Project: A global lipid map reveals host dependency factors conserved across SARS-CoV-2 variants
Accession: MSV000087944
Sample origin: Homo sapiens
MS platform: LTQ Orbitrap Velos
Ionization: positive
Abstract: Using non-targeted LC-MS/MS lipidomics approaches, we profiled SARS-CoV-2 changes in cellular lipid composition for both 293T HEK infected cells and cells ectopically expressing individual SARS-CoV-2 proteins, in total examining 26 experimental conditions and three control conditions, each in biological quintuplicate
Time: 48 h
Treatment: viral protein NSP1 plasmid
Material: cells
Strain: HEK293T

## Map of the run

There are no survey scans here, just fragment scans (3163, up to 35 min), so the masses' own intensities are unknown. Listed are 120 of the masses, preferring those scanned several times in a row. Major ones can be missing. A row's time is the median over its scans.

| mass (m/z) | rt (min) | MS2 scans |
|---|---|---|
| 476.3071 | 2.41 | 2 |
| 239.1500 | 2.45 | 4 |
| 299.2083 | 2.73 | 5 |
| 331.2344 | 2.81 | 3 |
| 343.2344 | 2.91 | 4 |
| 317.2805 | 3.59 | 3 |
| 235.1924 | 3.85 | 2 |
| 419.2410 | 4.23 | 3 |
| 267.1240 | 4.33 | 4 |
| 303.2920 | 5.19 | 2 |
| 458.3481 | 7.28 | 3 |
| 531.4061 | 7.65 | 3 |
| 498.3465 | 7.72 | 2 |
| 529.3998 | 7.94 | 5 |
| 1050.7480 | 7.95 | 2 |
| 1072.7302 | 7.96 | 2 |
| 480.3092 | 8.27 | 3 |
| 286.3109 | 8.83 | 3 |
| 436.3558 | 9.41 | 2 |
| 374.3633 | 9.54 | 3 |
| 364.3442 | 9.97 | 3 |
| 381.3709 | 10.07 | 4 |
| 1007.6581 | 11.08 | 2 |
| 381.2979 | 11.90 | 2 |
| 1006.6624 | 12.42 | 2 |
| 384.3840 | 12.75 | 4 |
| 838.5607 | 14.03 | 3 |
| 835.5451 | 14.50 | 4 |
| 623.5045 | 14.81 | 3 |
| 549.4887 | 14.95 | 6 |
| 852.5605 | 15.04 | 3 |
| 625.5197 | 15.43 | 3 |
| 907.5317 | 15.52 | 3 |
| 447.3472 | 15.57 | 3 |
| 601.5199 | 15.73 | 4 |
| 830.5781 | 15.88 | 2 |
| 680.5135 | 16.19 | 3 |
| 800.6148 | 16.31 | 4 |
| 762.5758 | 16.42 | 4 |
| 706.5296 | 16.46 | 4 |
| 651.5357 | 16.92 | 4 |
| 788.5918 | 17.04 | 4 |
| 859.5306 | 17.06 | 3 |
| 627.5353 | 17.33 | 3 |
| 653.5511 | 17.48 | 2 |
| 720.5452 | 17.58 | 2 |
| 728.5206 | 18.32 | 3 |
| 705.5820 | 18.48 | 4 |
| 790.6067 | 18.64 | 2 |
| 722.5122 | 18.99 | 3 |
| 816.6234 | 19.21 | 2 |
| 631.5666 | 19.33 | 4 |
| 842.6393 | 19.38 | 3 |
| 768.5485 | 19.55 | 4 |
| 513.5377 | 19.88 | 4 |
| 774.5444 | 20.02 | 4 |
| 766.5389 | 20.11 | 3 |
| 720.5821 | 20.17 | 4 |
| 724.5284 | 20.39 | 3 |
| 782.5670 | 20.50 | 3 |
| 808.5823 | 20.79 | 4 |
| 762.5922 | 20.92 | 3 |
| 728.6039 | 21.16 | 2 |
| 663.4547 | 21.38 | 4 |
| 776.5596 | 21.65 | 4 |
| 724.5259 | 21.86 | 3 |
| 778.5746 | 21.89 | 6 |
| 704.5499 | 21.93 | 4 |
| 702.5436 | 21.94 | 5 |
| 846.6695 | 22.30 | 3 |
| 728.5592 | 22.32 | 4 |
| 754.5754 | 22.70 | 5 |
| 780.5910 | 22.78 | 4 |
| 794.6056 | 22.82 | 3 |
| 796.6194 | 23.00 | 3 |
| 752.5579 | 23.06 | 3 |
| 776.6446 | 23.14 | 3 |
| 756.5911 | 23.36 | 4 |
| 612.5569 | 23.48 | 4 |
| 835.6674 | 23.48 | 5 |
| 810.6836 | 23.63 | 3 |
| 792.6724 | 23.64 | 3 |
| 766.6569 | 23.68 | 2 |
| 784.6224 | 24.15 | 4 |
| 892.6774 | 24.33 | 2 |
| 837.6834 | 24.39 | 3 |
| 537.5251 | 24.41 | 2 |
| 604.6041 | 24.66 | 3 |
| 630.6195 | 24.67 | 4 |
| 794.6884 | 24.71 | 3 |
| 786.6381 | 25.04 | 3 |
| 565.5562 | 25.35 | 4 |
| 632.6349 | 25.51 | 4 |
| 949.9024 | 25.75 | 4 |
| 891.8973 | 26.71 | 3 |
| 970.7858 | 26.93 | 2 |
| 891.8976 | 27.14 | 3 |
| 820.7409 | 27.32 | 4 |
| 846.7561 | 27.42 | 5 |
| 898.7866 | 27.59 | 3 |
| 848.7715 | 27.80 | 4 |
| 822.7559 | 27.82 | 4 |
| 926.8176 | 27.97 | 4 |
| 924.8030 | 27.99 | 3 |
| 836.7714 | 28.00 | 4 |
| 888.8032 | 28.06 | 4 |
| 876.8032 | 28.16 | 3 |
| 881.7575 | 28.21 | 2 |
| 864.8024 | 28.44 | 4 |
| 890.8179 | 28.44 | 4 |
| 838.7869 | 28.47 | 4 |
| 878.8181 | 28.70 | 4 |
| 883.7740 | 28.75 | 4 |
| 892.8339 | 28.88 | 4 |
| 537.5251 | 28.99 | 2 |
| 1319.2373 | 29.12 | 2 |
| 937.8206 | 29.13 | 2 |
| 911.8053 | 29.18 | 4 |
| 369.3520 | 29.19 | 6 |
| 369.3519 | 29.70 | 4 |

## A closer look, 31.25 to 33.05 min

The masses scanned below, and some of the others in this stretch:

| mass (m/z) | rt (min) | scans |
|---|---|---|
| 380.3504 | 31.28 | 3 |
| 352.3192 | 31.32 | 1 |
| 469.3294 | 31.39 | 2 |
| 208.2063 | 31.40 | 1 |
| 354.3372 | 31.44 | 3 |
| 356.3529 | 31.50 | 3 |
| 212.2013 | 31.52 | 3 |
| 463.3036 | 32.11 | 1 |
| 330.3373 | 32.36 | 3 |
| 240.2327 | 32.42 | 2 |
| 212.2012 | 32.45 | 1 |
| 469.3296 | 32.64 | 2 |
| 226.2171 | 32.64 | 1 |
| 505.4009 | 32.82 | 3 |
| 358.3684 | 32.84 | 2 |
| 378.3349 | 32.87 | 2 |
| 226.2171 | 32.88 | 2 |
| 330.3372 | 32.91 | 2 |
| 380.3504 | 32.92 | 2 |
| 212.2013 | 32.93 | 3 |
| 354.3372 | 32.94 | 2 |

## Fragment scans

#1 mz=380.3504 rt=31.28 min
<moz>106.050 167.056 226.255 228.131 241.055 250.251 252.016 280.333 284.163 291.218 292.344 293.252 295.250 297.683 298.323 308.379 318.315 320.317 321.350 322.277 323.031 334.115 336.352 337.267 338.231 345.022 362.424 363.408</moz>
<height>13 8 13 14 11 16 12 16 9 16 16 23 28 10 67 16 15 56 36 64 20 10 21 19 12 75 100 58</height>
Ion formula probably C22H47NNaO2+. This ion alone may not settle the call.

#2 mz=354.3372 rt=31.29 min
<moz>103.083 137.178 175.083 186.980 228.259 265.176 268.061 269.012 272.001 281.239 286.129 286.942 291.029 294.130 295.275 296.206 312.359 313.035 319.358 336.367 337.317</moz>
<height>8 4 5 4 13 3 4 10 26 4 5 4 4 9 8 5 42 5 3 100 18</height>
Ion formula probably C22H44NO2+. Some main peaks are unassigned, so the spectrum may be mixed.

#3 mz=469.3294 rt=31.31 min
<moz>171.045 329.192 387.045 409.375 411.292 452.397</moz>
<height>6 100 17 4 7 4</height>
Ion formula probably C28H46NaO4+. A better scan would help confirm this. Some main peaks are unassigned, so the spectrum may be mixed.

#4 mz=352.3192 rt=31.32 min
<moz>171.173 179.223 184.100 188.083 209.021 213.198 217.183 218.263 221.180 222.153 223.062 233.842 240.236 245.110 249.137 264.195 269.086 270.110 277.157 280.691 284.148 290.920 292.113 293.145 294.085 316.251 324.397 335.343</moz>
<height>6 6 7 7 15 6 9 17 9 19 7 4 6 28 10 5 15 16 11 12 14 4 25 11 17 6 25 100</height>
Ion formula probably C20H43NNaO2+. This ion alone may not settle the call. Some main peaks are unassigned, so the spectrum may be mixed.

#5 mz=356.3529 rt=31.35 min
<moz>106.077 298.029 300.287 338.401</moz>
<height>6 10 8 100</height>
Ion formula probably C22H46NO2+. Some main peaks are unassigned, so the spectrum may be mixed.

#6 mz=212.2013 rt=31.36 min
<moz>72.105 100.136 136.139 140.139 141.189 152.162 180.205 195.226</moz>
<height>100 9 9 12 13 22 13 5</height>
Ion formula probably C13H26NO+. A better scan would help confirm this. Some main peaks are unassigned, so the spectrum may be mixed.

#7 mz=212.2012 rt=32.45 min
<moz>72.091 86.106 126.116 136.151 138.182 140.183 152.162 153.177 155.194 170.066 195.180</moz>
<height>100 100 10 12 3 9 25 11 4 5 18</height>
Ion formula probably C13H26NO+. A better scan would help confirm this. Some main peaks are unassigned, so the spectrum may be mixed.

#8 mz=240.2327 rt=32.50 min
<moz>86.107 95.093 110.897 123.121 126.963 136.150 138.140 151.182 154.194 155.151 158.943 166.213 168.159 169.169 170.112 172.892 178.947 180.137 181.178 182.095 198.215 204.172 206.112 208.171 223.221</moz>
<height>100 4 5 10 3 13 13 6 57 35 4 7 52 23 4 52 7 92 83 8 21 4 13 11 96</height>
The ion is C15H30NO+. A better scan would help confirm this. Some main peaks are unassigned, so the spectrum may be mixed.

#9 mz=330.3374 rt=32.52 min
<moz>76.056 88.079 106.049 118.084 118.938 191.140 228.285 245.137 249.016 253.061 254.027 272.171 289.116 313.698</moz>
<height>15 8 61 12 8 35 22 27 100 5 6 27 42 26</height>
Ion formula probably C20H44NO2+. A better scan would help confirm this. Some main peaks are unassigned, so the spectrum may be mixed.

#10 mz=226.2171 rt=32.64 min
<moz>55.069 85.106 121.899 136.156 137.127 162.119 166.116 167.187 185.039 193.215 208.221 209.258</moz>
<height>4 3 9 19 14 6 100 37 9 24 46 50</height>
Ion formula probably C14H28NO+. A better scan would help confirm this. Some main peaks are unassigned, so the spectrum may be mixed.

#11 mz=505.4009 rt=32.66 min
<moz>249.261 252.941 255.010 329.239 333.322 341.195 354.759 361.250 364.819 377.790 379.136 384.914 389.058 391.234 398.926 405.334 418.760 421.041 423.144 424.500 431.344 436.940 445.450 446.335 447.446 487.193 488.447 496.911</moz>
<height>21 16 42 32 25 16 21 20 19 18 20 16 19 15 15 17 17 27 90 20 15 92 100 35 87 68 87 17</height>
Ion formula probably C30H53N2O4+. A better scan would help confirm this. Some main peaks are unassigned, so the spectrum may be mixed.

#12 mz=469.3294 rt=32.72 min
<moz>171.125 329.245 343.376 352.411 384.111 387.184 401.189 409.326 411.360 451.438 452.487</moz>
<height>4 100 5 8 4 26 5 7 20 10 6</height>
C28H46NaO4+; most likely C28H46O4 as [M+Na]+. No structure assigned. Likely class: Benzene and substituted derivatives. A better scan would help confirm this.

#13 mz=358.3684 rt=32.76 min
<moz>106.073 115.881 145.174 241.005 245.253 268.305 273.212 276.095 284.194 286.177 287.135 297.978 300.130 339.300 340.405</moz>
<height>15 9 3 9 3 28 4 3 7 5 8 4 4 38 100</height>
Ion formula probably C22H48NO2+. Some main peaks are unassigned, so the spectrum may be mixed.

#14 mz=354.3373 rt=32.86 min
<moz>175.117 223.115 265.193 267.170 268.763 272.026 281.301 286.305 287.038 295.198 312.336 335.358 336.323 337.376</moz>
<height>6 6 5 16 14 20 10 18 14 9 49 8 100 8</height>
Ion formula probably C22H44NO2+. A better scan would help confirm this.

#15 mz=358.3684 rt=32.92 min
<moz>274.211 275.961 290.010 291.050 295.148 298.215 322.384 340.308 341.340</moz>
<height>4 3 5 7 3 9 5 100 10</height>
Ion formula probably C22H48NO2+. Some main peaks are unassigned, so the spectrum may be mixed.

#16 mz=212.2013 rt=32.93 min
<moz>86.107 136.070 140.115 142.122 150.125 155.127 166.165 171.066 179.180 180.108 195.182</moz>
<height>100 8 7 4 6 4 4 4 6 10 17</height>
The ion is C13H26NO+. A better scan would help confirm this. Some main peaks are unassigned, so the spectrum may be mixed.

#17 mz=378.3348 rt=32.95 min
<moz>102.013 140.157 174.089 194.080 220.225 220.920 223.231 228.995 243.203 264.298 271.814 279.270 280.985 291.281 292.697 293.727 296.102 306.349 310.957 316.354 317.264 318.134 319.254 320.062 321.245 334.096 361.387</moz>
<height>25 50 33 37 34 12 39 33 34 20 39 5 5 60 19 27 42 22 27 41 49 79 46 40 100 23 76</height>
Ion formula probably C22H45NNaO2+. This ion alone may not settle the call. Some main peaks are unassigned, so the spectrum may be mixed.

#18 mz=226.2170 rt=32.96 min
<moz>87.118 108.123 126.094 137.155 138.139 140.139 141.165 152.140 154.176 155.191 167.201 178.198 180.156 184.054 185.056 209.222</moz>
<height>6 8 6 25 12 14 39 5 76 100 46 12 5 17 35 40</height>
Ion formula probably C14H28NO+. A better scan would help confirm this. Some main peaks are unassigned, so the spectrum may be mixed.

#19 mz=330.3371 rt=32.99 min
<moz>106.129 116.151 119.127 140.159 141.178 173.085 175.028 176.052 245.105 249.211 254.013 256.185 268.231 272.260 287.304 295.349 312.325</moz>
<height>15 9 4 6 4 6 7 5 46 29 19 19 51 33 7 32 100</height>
Ion formula probably C20H44NO2+. Some main peaks are unassigned, so the spectrum may be mixed.

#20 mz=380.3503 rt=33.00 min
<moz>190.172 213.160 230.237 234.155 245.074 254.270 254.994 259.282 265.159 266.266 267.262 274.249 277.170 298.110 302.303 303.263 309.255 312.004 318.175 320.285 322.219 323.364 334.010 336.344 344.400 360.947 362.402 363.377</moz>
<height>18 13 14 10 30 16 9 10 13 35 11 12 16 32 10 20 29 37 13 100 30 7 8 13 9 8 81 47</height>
The ion is C22H47NNaO2+. This ion alone may not settle the call. Some main peaks are unassigned, so the spectrum may be mixed.

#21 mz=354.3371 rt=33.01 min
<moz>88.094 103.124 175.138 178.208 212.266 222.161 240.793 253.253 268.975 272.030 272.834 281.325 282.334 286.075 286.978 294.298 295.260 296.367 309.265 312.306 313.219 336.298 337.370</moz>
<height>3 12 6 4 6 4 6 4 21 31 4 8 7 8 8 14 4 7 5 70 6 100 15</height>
Ion formula probably C22H44NO2+. Some main peaks are unassigned, so the spectrum may be mixed.

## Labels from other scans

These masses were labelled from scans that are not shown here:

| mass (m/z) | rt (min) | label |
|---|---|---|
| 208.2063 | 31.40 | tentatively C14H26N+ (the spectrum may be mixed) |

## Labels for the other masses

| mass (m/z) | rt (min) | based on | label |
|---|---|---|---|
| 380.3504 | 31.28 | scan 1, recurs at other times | tentatively C22H47NNaO2+ (perhaps background, or a peak's tail) |
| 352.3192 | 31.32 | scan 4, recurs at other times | tentatively C20H43NNaO2+ (the spectrum may be mixed) (perhaps background, or a peak's tail) |
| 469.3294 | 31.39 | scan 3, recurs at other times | tentatively C28H46NaO4+ (the spectrum may be mixed) (perhaps background, or a peak's tail) |
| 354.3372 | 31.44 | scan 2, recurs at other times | tentatively C22H44NO2+ (the spectrum may be mixed) (perhaps background, or a peak's tail) |
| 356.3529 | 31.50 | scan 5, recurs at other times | tentatively C22H46NO2+ (the spectrum may be mixed) (perhaps background, or a peak's tail) |
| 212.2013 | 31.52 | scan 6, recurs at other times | tentatively C13H26NO+ (the spectrum may be mixed) (perhaps background, or a peak's tail) |
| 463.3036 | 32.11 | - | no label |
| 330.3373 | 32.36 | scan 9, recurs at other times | tentatively C20H44NO2+ (the spectrum may be mixed) (perhaps background, or a peak's tail) |
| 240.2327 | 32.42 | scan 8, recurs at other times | probably C15H30NO+ (the spectrum may be mixed) (perhaps background, or a peak's tail) |
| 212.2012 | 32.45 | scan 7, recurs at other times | tentatively C13H26NO+ (the spectrum may be mixed) (perhaps background, or a peak's tail) |
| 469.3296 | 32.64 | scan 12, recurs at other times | probably C28H46O4 [M+Na]+ (perhaps background, or a peak's tail) |
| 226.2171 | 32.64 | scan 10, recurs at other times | tentatively C14H28NO+ (the spectrum may be mixed) (perhaps background, or a peak's tail) |
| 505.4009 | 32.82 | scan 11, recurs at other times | tentatively C30H53N2O4+ (the spectrum may be mixed) (perhaps background, or a peak's tail) |
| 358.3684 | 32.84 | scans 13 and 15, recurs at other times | tentatively C22H48NO2+ (the spectrum may be mixed) (perhaps background, or a peak's tail) |
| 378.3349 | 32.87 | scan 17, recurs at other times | tentatively C22H45NNaO2+ (the spectrum may be mixed) (perhaps background, or a peak's tail) |
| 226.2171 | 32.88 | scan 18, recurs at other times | tentatively C14H28NO+ (the spectrum may be mixed) (perhaps background, or a peak's tail) |
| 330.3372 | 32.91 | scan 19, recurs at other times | tentatively C20H44NO2+ (the spectrum may be mixed) (perhaps background, or a peak's tail) |
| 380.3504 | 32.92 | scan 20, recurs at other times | probably C22H47NNaO2+ (the spectrum may be mixed) (perhaps background, or a peak's tail) |
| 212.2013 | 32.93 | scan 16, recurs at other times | probably C13H26NO+ (the spectrum may be mixed) (perhaps background, or a peak's tail) |
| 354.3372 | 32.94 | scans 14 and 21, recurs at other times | tentatively C22H44NO2+ (perhaps background, or a peak's tail) |